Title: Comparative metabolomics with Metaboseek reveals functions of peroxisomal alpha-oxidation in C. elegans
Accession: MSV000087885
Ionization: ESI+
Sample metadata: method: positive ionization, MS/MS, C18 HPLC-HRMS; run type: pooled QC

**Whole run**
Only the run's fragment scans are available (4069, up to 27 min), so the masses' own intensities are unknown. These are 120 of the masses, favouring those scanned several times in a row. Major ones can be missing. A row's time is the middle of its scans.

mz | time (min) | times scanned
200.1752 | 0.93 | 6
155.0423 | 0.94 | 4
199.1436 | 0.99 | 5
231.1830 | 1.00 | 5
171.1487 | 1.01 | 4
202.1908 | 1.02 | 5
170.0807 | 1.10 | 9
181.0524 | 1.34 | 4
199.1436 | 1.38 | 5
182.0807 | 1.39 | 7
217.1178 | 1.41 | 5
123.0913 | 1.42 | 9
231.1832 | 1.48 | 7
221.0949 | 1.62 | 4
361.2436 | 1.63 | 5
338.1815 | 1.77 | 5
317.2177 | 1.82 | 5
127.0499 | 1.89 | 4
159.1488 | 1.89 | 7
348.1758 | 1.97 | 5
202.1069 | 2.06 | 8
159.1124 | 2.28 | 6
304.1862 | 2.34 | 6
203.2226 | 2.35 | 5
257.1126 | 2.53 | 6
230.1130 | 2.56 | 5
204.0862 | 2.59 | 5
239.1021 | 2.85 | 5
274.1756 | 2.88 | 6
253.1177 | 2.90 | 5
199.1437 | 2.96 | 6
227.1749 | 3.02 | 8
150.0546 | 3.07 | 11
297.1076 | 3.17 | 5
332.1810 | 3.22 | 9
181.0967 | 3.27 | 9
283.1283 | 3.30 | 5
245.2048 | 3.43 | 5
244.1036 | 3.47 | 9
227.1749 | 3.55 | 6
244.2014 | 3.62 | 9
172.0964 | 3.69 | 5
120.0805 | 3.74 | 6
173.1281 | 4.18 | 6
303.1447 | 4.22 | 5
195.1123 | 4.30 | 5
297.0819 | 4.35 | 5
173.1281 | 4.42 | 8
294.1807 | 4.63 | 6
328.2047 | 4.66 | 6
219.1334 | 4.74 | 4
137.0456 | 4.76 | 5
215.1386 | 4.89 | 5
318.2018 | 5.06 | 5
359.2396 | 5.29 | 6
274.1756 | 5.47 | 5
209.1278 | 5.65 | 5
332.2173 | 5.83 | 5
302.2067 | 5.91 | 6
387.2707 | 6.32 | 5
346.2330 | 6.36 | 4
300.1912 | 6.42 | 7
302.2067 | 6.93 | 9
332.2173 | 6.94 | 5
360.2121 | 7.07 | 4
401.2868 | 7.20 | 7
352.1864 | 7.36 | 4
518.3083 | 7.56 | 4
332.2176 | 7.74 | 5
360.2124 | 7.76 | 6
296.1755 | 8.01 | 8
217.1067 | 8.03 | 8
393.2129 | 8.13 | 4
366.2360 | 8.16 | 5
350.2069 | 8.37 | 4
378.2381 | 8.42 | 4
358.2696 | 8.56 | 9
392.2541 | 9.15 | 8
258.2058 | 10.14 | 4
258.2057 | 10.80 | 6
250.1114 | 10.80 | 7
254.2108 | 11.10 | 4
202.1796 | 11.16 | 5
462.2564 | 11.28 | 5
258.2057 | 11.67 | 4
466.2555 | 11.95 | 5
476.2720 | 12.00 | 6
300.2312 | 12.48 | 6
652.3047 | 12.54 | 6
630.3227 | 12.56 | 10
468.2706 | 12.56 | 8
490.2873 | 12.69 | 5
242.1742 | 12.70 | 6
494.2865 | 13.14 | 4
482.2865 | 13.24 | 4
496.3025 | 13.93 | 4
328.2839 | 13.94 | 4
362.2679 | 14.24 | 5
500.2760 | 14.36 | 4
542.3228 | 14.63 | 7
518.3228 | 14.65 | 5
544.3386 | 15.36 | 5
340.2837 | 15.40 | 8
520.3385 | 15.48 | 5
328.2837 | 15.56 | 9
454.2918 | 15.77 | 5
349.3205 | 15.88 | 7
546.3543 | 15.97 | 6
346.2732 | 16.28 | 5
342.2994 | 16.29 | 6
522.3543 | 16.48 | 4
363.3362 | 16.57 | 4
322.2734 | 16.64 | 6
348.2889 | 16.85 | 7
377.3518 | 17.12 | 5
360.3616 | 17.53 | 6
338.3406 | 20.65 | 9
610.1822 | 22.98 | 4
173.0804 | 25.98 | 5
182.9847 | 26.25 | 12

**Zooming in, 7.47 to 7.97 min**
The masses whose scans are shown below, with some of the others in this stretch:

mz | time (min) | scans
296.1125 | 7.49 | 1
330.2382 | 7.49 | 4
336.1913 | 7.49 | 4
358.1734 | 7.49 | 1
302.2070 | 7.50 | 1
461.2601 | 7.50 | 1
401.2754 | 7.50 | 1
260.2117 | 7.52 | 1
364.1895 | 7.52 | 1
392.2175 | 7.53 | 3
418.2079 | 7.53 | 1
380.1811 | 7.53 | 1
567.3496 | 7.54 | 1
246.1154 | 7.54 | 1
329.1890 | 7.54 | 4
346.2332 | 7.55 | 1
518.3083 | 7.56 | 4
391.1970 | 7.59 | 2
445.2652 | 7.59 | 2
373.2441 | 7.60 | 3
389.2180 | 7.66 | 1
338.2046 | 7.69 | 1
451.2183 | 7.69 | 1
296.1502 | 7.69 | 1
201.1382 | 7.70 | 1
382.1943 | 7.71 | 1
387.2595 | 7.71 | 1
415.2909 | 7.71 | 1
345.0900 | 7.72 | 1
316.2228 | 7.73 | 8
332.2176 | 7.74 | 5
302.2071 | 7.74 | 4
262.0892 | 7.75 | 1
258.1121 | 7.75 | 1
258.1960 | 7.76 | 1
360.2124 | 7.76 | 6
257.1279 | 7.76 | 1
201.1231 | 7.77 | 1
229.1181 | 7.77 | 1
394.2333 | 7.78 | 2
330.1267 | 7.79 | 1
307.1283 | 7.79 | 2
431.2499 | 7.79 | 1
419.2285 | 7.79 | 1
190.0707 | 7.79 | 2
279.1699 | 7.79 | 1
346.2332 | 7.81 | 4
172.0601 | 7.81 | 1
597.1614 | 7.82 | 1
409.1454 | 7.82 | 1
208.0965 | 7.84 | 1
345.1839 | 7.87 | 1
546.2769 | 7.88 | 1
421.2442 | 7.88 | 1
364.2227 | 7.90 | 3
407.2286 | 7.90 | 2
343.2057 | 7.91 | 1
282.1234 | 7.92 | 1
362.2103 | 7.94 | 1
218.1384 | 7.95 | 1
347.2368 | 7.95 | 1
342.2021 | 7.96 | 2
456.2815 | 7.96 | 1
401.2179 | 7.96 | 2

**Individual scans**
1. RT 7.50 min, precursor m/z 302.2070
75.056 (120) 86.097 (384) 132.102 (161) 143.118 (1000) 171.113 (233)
C14H28N3O4+; most likely C14H27N3O4 as [M+H]+. No structure assigned. Confidence 0.99.
Ranked candidates for C14H27N3O4 [M+H]+: Gly-Ile-Ile, CCC(C)C(NC(=O)C(NC(=O)CN)C(C)CC)C(=O)O 17%; Gly-Leu-Ile, CCC(C)C(NC(=O)C(CC(C)C)NC(=O)CN)C(=O)O 5%; Gly-Ile-Leu, CCC(C)C(NC(=O)CN)C(=O)NC(CC(C)C)C(=O)O 4%; none of these 74%
Peaks: 171.113 C8H15N2O2+; 143.118 C7H15N2O+; 132.102 C6H14NO2+; 86.097 C5H12N+; 75.056 C2H7N2O+

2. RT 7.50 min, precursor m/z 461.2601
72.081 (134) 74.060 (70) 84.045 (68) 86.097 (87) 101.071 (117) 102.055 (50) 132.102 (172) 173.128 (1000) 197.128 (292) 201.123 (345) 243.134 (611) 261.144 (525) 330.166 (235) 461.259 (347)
C20H37N4O8+; most likely C20H36N4O8 as [M+H]+. No structure assigned. Confidence 0.98.
Peaks: 461.259 C20H37N4O8+ (precursor); 330.166 C14H24N3O6+; 261.144 C11H21N2O5+; 243.134 C11H19N2O4+; 201.123 C9H17N2O3+; 197.128 C10H17N2O2+; 173.128 C8H17N2O2+; 132.102 C6H14NO2+; 102.055 C4H8NO2+; 101.071 C4H9N2O+; 86.097 C5H12N+; 84.045 C4H6NO+; 74.060 C3H8NO+; 72.081 C4H10N+

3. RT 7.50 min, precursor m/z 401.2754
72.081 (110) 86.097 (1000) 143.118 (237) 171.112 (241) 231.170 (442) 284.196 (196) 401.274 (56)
C19H37N4O5+; most likely C19H36N4O5 as [M+H]+. No structure assigned. Confidence 0.99.
Peaks: 401.274 C19H37N4O5+ (precursor); 284.196 C14H26N3O3+; 231.170 C11H23N2O3+; 171.112 C8H15N2O2+; 143.118 C7H15N2O+; 86.097 C5H12N+; 72.081 C4H10N+

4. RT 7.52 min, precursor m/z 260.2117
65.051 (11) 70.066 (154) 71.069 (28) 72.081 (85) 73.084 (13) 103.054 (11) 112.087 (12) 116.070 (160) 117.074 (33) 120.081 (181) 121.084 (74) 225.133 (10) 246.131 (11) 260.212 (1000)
By mass alone: 120.081 C8H10N+, 112.087 C5H10N3+, 103.054 C8H7+. No confident formula. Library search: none.

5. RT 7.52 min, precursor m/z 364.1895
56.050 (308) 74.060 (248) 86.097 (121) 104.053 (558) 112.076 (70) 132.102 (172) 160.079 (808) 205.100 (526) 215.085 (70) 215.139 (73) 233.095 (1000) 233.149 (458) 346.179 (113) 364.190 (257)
C15H30N3O5S+; most likely C15H29N3O5S as [M+H]+. No structure assigned. Confidence 0.83. Class: Carboxylic acids and derivatives.
Ranked candidates for C15H29N3O5S [M+H]+: Met-Thr-Leu, CSCCC(N)C(=O)NC(C(=O)NC(CC(C)C)C(=O)O)C(C)O 12%; Met-Thr-Ile, CCC(C)C(NC(=O)C(NC(=O)C(N)CCSC)C(C)O)C(=O)O 6%; Thr-Met-Ile, CCC(C)C(NC(=O)C(CCSC)NC(=O)C(N)C(C)O)C(=O)O 5%; CCC(C)C(NC(=O)C(CCO)NC(=O)C(N)CCSC)C(=O)O (in silico) 4%; CSCCC(N)C(=O)NC(CCO)C(=O)NC(CC(C)C)C(=O)O (in silico) 3%; none of these 70%
Peaks: 364.190 C15H30N3O5S+ (precursor); 346.179 C15H28N3O4S+ (loss of H2O); 233.149 C10H21N2O4+; 233.095 C9H17N2O3S+; 215.139 C10H19N2O3+; 215.085 C9H15N2O2S+; 205.100 C8H17N2O2S+; 160.079 C7H14NOS+; 132.102 C6H14NO2+; 112.076 C6H10NO+; 104.053 C4H10NS+; 86.097 C5H12N+; 74.060 C3H8NO+; 56.050 C3H6N+

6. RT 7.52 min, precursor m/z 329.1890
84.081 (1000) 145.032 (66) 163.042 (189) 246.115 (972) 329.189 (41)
Tentative formulas, best first: C16H29N2O3S+ 0.59. Top candidate: [M+H]+ of C16H28N2O3S. Assuming C16H29N2O3S+: fragment formulas: 246.115 C11H20NO3S+, 163.042 C6H11O3S+, 145.032 C6H9O2S+, 84.081 C5H10N+. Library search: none.

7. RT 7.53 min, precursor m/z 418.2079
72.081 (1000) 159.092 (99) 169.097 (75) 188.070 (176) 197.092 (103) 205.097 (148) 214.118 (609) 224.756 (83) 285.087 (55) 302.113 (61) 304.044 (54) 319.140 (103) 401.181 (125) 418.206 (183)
Tentatively CC(C)C(N)C(=O)NC(CC(N)=O)C(=O)NC(Cc1c[nH]c2ccccc12)C(=O)O or a related isomer (C20H27N5O5, [M+H]+). Confidence 0.68. Class: Polypeptides.
Peaks: 418.206 C20H28N5O5+ (precursor); 401.181 C20H25N4O5+ (loss of NH3); 319.140 C15H19N4O4+ (loss of C5H9NO); 302.113 C15H16N3O4+; 285.087 C15H13N2O4+; 214.118 C9H16N3O3+; 205.097 C11H13N2O2+; 197.092 C9H13N2O3+; 188.070 C11H10NO2+; 169.097 C8H13N2O2+; 159.092 C10H11N2+; 72.081 C4H10N+

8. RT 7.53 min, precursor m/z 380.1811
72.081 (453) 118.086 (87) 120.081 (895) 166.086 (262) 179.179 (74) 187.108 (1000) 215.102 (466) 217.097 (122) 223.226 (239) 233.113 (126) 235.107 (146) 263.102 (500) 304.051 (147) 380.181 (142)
Tentatively Asp-Val-Phe, CC(C)C(NC(=O)C(N)CC(=O)O)C(=O)NC(Cc1ccccc1)C(=O)O or a related isomer (C18H25N3O6, [M+H]+). Confidence 0.68. Class: Polypeptides.
Peaks: 380.181 C18H26N3O6+ (precursor); 263.102 C13H15N2O4+; 235.107 C12H15N2O3+; 233.113 C9H17N2O5+; 217.097 C12H13N2O2+; 215.102 C9H15N2O4+; 187.108 C8H15N2O3+; 179.179 C13H23+; 166.086 C9H12NO2+; 120.081 C8H10N+; 118.086 C5H12NO2+; 72.081 C4H10N+

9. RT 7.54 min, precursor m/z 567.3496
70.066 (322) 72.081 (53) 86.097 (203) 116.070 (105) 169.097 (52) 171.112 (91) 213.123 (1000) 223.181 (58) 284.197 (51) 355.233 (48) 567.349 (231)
By mass alone: 171.112 C8H15N2O2+, 169.097 C8H13N2O2+, 116.070 C5H10NO2+, 86.097 C5H12N+. No confident formula. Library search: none.

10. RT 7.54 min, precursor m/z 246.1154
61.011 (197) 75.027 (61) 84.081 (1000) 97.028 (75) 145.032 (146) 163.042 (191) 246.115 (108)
C11H20NO3S+; most likely C11H19NO3S as [M+H]+. No structure assigned. Confidence 0.71. Class: Organooxygen compounds.
Peaks: 246.115 C11H20NO3S+ (precursor); 163.042 C6H11O3S+ (loss of C5H9N); 145.032 C6H9O2S+; 97.028 C5H5O2+; 84.081 C5H10N+; 75.027 C3H7S+; 61.011 C2H5S+

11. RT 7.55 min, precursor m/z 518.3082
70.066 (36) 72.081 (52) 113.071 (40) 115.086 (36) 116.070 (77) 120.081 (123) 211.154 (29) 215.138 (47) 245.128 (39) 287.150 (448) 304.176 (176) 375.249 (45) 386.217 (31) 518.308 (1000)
By mass alone: 120.081 C8H10N+, 116.070 C5H10NO2+, 115.086 C5H11N2O+, 113.071 C5H9N2O+. No confident formula. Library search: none.

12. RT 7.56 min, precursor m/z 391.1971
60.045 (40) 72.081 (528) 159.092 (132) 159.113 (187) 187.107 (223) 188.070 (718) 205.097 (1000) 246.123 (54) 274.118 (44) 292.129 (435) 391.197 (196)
C19H27N4O5+; most likely C19H26N4O5 as [M+H]+. No structure assigned. Confidence 0.98. Class: Polypeptides.
Ranked candidates for C19H26N4O5 [M+H]+: CC(C)C(N)C(=O)NC(CO)C(=O)NC(Cc1c[nH]c2ccccc12)C(=O)O 49%; none of these 51%
Peaks: 391.197 C19H27N4O5+ (precursor); 292.129 C14H18N3O4+ (loss of C5H9NO); 274.118 C14H16N3O3+; 246.123 C13H16N3O2+; 205.097 C11H13N2O2+; 188.070 C11H10NO2+; 187.107 C8H15N2O3+; 159.113 C7H15N2O2+; 159.092 C10H11N2+; 72.081 C4H10N+; 60.045 C2H6NO+

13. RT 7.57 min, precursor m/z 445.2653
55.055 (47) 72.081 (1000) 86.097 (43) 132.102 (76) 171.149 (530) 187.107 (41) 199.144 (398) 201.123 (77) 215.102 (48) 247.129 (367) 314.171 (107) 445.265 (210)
C20H37N4O7+; most likely C20H36N4O7 as [M+H]+. No structure assigned. Confidence 0.98.
Ranked candidates for C20H36N4O7 [M+H]+: CC(C)CC(NC(=O)C(CC(=O)O)NC(=O)C(NC(=O)C(N)C(C)C)C(C)C)C(=O)O (in silico) 16%; CCC(C)C(NC(=O)C(CC(=O)O)NC(=O)C(NC(=O)C(N)C(C)C)C(C)C)C(=O)O (in silico) 5%; none of these 79%
Peaks: 445.265 C20H37N4O7+ (precursor); 314.171 C14H24N3O5+; 247.129 C10H19N2O5+; 215.102 C9H15N2O4+; 201.123 C9H17N2O3+; 199.144 C10H19N2O2+; 187.107 C8H15N2O3+; 171.149 C9H19N2O+; 132.102 C6H14NO2+; 86.097 C5H12N+; 72.081 C4H10N+; 55.055 C4H7+

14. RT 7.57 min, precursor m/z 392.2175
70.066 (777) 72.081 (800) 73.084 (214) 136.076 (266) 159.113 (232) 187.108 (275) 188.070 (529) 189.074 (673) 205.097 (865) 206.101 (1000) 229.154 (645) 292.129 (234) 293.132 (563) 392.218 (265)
Tentative composition C20H30N3O5+. Confidence 0.61.
Peaks: 392.218 C20H30N3O5+ (precursor); 292.129 C14H18N3O4+; 229.154 C11H21N2O3+; 205.097 C11H13N2O2+; 188.070 C11H10NO2+; 187.108 C8H15N2O3+; 159.113 C7H15N2O2+; 136.076 C8H10NO+; 72.081 C4H10N+; 70.066 C4H8N+

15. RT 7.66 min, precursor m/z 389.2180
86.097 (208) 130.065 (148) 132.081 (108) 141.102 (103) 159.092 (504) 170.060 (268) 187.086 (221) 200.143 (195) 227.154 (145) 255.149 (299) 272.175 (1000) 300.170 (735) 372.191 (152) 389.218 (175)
Tentatively CCC(C)C(NC(=O)C(N)Cc1c[nH]c2ccccc12)C(=O)NC(C)C(=O)O or a related isomer (C20H28N4O4, [M+H]+). Confidence 0.51.
Peaks: 389.218 C20H29N4O4+ (precursor); 372.191 C20H26N3O4+ (loss of NH3); 300.170 C17H22N3O2+ (loss of C3H7NO2); 272.175 C16H22N3O+; 255.149 C16H19N2O+; 227.154 C15H19N2+; 200.143 C14H18N+; 187.086 C11H11N2O+; 170.060 C11H8NO+; 159.092 C10H11N2+; 141.102 C7H13N2O+; 132.081 C9H10N+; 130.065 C9H8N+; 86.097 C5H12N+

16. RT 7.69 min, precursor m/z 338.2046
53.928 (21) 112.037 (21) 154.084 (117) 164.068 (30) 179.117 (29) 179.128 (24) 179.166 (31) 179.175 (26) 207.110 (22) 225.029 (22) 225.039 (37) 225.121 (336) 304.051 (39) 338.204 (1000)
C15H29N3NaO4+; most likely C15H29N3O4 as [M+Na]+. No structure assigned. Confidence 0.92.
Peaks: 338.204 C15H29N3NaO4+ (precursor); 225.121 C9H18N2NaO3+; 207.110 C9H16N2NaO2+; 179.128 C8H19O4+; 164.068 C7H11NNaO2+; 154.084 C6H13NNaO2+; 112.037 C3H7NNaO2+

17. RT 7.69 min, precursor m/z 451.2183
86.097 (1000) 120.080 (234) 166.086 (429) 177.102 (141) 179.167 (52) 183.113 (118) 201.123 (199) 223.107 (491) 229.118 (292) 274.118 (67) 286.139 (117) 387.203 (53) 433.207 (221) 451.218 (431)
C21H31N4O7+; most likely C21H30N4O7 as [M+H]+. No structure assigned. Confidence 0.94. Class: Polypeptides.
Ranked candidates for C21H30N4O7 [M+H]+: CCC(C)C(NC(=O)C(N)CC(=O)O)C(=O)NCC(=O)NC(Cc1ccccc1)C(=O)O (in silico) 16%; none of these 84%
Peaks: 451.218 C21H31N4O7+ (precursor); 433.207 C21H29N4O6+ (loss of H2O); 387.203 C20H27N4O4+ (loss of CH2O2 + H2O); 286.139 C12H20N3O5+; 274.118 C14H16N3O3+; 229.118 C10H17N2O4+; 223.107 C11H15N2O3+; 201.123 C9H17N2O3+; 183.113 C9H15N2O2+; 177.102 C10H13N2O+; 166.086 C9H12NO2+; 120.080 C8H10N+; 86.097 C5H12N+

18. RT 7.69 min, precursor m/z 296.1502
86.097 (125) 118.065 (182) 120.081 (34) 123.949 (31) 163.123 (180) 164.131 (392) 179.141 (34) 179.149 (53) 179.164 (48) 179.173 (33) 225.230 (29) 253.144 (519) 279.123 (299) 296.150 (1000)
Losses from the precursor: NH3 to 279.123, HNCO to 253.144. Tentative formulas, best first: C16H18N5O+ 0.93. Top candidate: [M+H]+ of C16H17N5O. Assuming C16H18N5O+: peaks explained: 279.123 C16H15N4O+, 253.144 C15H17N4+, 163.123 C10H15N2+, 120.081 C8H10N+, 118.065 C8H8N+, 86.097 C5H12N+. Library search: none.

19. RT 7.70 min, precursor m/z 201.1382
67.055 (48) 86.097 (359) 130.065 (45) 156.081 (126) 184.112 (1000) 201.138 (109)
C13H17N2+; most likely C13H16N2 as [M+H]+. No structure assigned. Confidence 0.89. Class: Indoles and derivatives.
Ranked candidates for C13H16N2 [M+H]+: 3-piperidin-2-yl-1H-indole, c1ccc2c(C3CCCCN3)c[nH]c2c1 6%; 1-(1H-indol-3-yl)cyclopentan-1-amine, NC1(c2c[nH]c3ccccc23)CCCC1 4%; none of these 90%
Peaks: 201.138 C13H17N2+ (precursor); 184.112 C13H14N+ (loss of NH3); 156.081 C11H10N+ (loss of C2H7N); 130.065 C9H8N+ (loss of C4H9N); 86.097 C5H12N+; 67.055 C5H7+

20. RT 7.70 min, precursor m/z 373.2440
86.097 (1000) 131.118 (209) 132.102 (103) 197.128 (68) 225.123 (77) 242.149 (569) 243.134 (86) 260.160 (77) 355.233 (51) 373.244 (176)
Tentatively Gln-Leu-Ile, CCC(C)C(NC(=O)C(CC(C)C)NC(=O)C(N)CCC(N)=O)C(=O)O or a related isomer (C17H32N4O5, [M+H]+). Confidence 0.51.
Peaks: 373.244 C17H33N4O5+ (precursor); 355.233 C17H31N4O4+ (loss of H2O); 260.160 C11H22N3O4+; 243.134 C11H19N2O4+; 242.149 C11H20N3O3+; 225.123 C11H17N2O3+; 197.128 C10H17N2O2+; 132.102 C6H14NO2+; 131.118 C6H15N2O+; 86.097 C5H12N+

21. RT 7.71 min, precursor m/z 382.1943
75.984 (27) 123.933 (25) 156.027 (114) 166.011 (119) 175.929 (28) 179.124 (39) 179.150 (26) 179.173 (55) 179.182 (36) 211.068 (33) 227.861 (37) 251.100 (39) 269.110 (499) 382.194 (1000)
Tentatively Leu-Asp-Ile, CCC(C)C(NC(=O)C(CC(=O)O)NC(=O)C(N)CC(C)C)C(=O)O or a related isomer (C16H29N3O6, [M+Na]+). This ion alone may not settle the call. Confidence 0.50.
Peaks: 382.194 C16H29N3NaO6+ (precursor); 269.110 C10H18N2NaO5+; 251.100 C10H16N2NaO4+; 211.068 C7H12N2NaO4+; 166.011 C5H5NNaO4+; 156.027 C4H7NNaO4+

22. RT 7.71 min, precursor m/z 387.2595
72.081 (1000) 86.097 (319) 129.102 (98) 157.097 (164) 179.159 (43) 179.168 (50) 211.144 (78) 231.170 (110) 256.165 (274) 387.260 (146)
C18H35N4O5+; most likely C18H34N4O5 as [M+H]+. No structure assigned. Confidence 0.96. Class: Polypeptides.
Ranked candidates for C18H34N4O5 [M+H]+: CCC(C)C(NC(=O)C(NC(=O)C(NC(=O)CN)C(C)C)C(C)C)C(=O)O (in silico) 8%; CC(C)CC(NC(=O)C(NC(=O)C(NC(=O)CN)C(C)C)C(C)C)C(=O)O (in silico) 3%; none of these 89%
Peaks: 387.260 C18H35N4O5+ (precursor); 256.165 C12H22N3O3+; 231.170 C11H23N2O3+; 211.144 C11H19N2O2+; 157.097 C7H13N2O2+; 129.102 C6H13N2O+; 86.097 C5H12N+; 72.081 C4H10N+

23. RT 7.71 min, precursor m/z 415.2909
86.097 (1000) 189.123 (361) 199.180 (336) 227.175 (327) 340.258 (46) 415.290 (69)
C20H39N4O5+; most likely C20H38N4O5 as [M+H]+. No structure assigned. Confidence 0.97. Class: Polypeptides.
Peaks: 415.290 C20H39N4O5+ (precursor); 340.258 C18H34N3O3+ (loss of C2H5NO2); 227.175 C12H23N2O2+; 199.180 C11H23N2O+; 189.123 C8H17N2O3+; 86.097 C5H12N+

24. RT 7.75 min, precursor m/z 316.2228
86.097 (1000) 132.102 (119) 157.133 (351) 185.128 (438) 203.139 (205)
C15H30N3O4+; most likely C15H29N3O4 as [M+H]+. No structure assigned. Confidence 1.00.
Ranked candidates for C15H29N3O4 [M+H]+: Leu-Ala-Leu, CC(C)CC(N)C(=O)NC(C)C(=O)NC(CC(C)C)C(=O)O 13%; none of these 87%
Peaks: 203.139 C9H19N2O3+; 185.128 C9H17N2O2+; 157.133 C8H17N2O+; 132.102 C6H14NO2+; 86.097 C5H12N+

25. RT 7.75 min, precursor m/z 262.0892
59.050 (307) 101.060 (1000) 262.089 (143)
Composition C14H16NO2S+; not identified further. Confidence 0.94.
Peaks: 262.089 C14H16NO2S+ (precursor); 101.060 C5H9O2+; 59.050 C3H7O+

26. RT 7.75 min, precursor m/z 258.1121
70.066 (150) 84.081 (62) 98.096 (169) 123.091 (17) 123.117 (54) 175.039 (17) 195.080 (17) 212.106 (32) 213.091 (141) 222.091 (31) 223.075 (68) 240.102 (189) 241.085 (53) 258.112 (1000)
C15H16NO3+; most likely C15H15NO3 as [M+H]+. No structure assigned. Confidence 0.92.
Ranked candidates for C15H15NO3 [M+H]+: O=C1C(=O)c2ccccc2C(O)=C1C1CCCCN1 (in silico) 18%; 3-amino-2,2-dimethyl-3,4-dihydrobenzo[h]chromene-5,6-dione, CC1(C)OC2=C(CC1N)C(=O)C(=O)c1ccccc12 6%; none of these 76%
Peaks: 258.112 C15H16NO3+ (precursor); 241.085 C15H13O3+ (loss of NH3); 240.102 C15H14NO2+ (loss of H2O); 223.075 C15H11O2+ (loss of H2O + NH3); 222.091 C15H12NO+ (loss of 2 H2O); 213.091 C14H13O2+ (loss of CH3NO); 212.106 C14H14NO+ (loss of CH2O2); 195.080 C14H11O+ (loss of CH5NO2); 175.039 C10H7O3+ (loss of C5H9N); 84.081 C5H10N+; 70.066 C4H8N+

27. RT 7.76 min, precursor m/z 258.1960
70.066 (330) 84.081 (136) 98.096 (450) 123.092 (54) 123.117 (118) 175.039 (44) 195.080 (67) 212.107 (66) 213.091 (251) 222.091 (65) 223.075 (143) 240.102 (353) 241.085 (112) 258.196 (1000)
By mass alone: 123.117 C9H15+, 123.092 C7H11N2+, 98.096 C6H12N+, 84.081 C5H10N+. No confident formula. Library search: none.

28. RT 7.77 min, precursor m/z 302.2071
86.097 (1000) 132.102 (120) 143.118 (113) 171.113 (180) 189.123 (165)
C14H28N3O4+; most likely C14H27N3O4 as [M+H]+. No structure assigned. Confidence 0.98.
Ranked candidates for C14H27N3O4 [M+H]+: CC(C)CC(N)C(=O)NCC(=O)NC(CC(C)C)C(=O)O 13%; Leu-Gly-Ile, CCC(C)C(NC(=O)CNC(=O)C(N)CC(C)C)C(=O)O 8%; Ile-Gly-Leu, CCC(C)C(N)C(=O)NCC(=O)NC(CC(C)C)C(=O)O 7%; Ile-Gly-Ile, CCC(C)C(N)C(=O)NCC(=O)NC(C(=O)O)C(C)CC 5%; none of these 67%
Peaks: 189.123 C8H17N2O3+; 171.113 C8H15N2O2+; 143.118 C7H15N2O+; 132.102 C6H14NO2+; 86.097 C5H12N+

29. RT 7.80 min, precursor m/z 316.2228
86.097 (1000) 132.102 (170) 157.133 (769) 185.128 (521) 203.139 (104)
C15H30N3O4+; most likely C15H29N3O4 as [M+H]+. No structure assigned. Confidence 1.00.
Ranked candidates for C15H29N3O4 [M+H]+: Leu-Ala-Leu, CC(C)CC(N)C(=O)NC(C)C(=O)NC(CC(C)C)C(=O)O 13%; none of these 87%
Peaks: 203.139 C9H19N2O3+; 185.128 C9H17N2O2+; 157.133 C8H17N2O+; 132.102 C6H14NO2+; 86.097 C5H12N+

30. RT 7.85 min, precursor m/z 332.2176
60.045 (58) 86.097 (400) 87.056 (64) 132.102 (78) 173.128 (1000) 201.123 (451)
C15H30N3O5+; most likely C15H29N3O5 as [M+H]+. No structure assigned. Confidence 1.00. Class: Carboxylic acids and derivatives.
Ranked candidates for C15H29N3O5 [M+H]+: Ser-Ile-Ile, CCC(C)C(NC(=O)C(NC(=O)C(N)CO)C(C)CC)C(=O)O 16%; Ser-Ile-Leu, CCC(C)C(NC(=O)C(N)CO)C(=O)NC(CC(C)C)C(=O)O 10%; Ser-Leu-Leu, CC(C)CC(NC(=O)C(CC(C)C)NC(=O)C(N)CO)C(=O)O 4%; Ser-Leu-Ile, CCC(C)C(NC(=O)C(CC(C)C)NC(=O)C(N)CO)C(=O)O 4%; none of these 66%
Peaks: 201.123 C9H17N2O3+; 173.128 C8H17N2O2+; 132.102 C6H14NO2+; 87.056 C3H7N2O+; 86.097 C5H12N+; 60.045 C2H6NO+

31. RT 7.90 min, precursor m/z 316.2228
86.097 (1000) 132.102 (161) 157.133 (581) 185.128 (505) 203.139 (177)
C15H30N3O4+; most likely C15H29N3O4 as [M+H]+. No structure assigned. Confidence 1.00.
Ranked candidates for C15H29N3O4 [M+H]+: Leu-Ala-Leu, CC(C)CC(N)C(=O)NC(C)C(=O)NC(CC(C)C)C(=O)O 13%; none of these 87%
Peaks: 203.139 C9H19N2O3+; 185.128 C9H17N2O2+; 157.133 C8H17N2O+; 132.102 C6H14NO2+; 86.097 C5H12N+

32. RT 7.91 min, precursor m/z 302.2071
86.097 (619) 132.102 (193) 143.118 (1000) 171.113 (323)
C14H28N3O4+; most likely C14H27N3O4 as [M+H]+. No structure assigned. Confidence 0.98.
Ranked candidates for C14H27N3O4 [M+H]+: Gly-Ile-Ile, CCC(C)C(NC(=O)C(NC(=O)CN)C(C)CC)C(=O)O 17%; Gly-Leu-Ile, CCC(C)C(NC(=O)C(CC(C)C)NC(=O)CN)C(=O)O 5%; Gly-Ile-Leu, CCC(C)C(NC(=O)CN)C(=O)NC(CC(C)C)C(=O)O 4%; none of these 74%
Peaks: 171.113 C8H15N2O2+; 143.118 C7H15N2O+; 132.102 C6H14NO2+; 86.097 C5H12N+

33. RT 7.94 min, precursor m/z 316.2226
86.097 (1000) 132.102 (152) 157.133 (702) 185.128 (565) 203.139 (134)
C15H30N3O4+; most likely C15H29N3O4 as [M+H]+. No structure assigned. Confidence 1.00.
Ranked candidates for C15H29N3O4 [M+H]+: Leu-Ala-Leu, CC(C)CC(N)C(=O)NC(C)C(=O)NC(CC(C)C)C(=O)O 13%; none of these 87%
Peaks: 203.139 C9H19N2O3+; 185.128 C9H17N2O2+; 157.133 C8H17N2O+; 132.102 C6H14NO2+; 86.097 C5H12N+

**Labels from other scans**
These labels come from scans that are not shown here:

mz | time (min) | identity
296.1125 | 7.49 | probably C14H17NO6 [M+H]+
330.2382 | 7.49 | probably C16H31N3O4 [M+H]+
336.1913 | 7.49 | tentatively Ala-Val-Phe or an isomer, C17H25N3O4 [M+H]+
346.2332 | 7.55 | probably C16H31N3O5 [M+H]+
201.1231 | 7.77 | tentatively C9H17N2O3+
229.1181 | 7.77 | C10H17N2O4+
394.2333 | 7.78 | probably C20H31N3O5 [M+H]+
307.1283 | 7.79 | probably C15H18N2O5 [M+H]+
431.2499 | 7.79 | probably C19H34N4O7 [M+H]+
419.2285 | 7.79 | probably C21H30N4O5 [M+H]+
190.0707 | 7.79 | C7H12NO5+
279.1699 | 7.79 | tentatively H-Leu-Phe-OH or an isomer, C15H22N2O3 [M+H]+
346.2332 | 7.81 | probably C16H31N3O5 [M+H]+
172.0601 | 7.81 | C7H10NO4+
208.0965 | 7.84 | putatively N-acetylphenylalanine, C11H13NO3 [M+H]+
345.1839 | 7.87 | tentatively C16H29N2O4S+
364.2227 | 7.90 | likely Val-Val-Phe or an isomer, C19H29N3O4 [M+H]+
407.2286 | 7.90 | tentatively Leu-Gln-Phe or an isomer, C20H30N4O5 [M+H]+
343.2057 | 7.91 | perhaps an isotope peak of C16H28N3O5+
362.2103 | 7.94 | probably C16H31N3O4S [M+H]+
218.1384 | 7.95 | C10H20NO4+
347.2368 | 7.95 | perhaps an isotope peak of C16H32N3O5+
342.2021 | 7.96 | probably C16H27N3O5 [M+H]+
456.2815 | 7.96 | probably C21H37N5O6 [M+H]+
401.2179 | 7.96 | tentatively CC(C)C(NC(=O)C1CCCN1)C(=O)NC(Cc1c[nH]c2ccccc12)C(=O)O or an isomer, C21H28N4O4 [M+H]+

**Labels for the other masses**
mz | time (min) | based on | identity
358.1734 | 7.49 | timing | probably [M+Na]+ of the molecule that gives 336.1913 (tentatively Ala-Val-Phe or an isomer)
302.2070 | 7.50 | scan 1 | probably C14H27N3O4 [M+H]+
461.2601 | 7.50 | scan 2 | probably C20H36N4O8 [M+H]+
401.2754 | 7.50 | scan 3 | probably C19H36N4O5 [M+H]+
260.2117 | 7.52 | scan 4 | unassigned
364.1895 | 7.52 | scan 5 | probably C15H29N3O5S [M+H]+
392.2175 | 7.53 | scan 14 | tentatively C20H30N3O5+
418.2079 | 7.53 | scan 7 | tentatively CC(C)C(N)C(=O)NC(CC(N)=O)C(=O)NC(Cc1c[nH]c2ccccc12)C(=O)O or an isomer, C20H27N5O5 [M+H]+
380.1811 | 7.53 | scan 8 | tentatively Asp-Val-Phe or an isomer, C18H25N3O6 [M+H]+
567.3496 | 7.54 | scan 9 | unassigned
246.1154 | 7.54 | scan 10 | probably C11H19NO3S [M+H]+
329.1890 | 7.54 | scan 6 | unassigned
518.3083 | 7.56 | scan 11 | unassigned
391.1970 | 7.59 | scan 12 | probably C19H26N4O5 [M+H]+
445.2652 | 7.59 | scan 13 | probably C20H36N4O7 [M+H]+
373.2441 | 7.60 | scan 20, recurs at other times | tentatively Gln-Leu-Ile or an isomer, C17H32N4O5 [M+H]+ (perhaps background, or a peak's tail)
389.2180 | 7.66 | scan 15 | tentatively CCC(C)C(NC(=O)C(N)Cc1c[nH]c2ccccc12)C(=O)NC(C)C(=O)O or an isomer, C20H28N4O4 [M+H]+
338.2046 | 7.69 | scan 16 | probably C15H29N3O4 [M+Na]+
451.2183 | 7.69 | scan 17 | probably C21H30N4O7 [M+H]+
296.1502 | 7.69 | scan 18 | unassigned
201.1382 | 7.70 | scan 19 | probably C13H16N2 [M+H]+
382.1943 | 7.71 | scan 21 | tentatively Leu-Asp-Ile or an isomer, C16H29N3O6 [M+Na]+
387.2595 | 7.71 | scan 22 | probably C18H34N4O5 [M+H]+
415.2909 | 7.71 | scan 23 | probably C20H38N4O5 [M+H]+
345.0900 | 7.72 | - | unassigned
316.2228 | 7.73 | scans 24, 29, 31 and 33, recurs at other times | probably C15H29N3O4 [M+H]+ (perhaps background, or a peak's tail)
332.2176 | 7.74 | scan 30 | probably C15H29N3O5 [M+H]+
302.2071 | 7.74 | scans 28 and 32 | probably C14H27N3O4 [M+H]+
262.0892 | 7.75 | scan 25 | C14H16NO2S+
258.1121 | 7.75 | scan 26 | probably C15H15NO3 [M+H]+
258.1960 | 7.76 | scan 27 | unassigned
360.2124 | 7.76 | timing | probably [M+H]+ of the molecule that gives 382.1943 (tentatively Leu-Asp-Ile or an isomer)
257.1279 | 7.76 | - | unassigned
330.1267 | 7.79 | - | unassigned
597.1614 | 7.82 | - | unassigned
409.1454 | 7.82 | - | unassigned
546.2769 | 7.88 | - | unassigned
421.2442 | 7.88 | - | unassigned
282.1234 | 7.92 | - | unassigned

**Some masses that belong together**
- At 7.49 min, 2 masses probably come from one molecule, tentatively Ala-Val-Phe or an isomer (C17H25N3O4): 336.1913 [M+H]+ and 358.1734 [M+Na]+.
- At 7.71 min, 2 masses probably come from one molecule, tentatively Leu-Asp-Ile or an isomer (C16H29N3O6): 382.1943 [M+Na]+ and 360.2124 [M+H]+.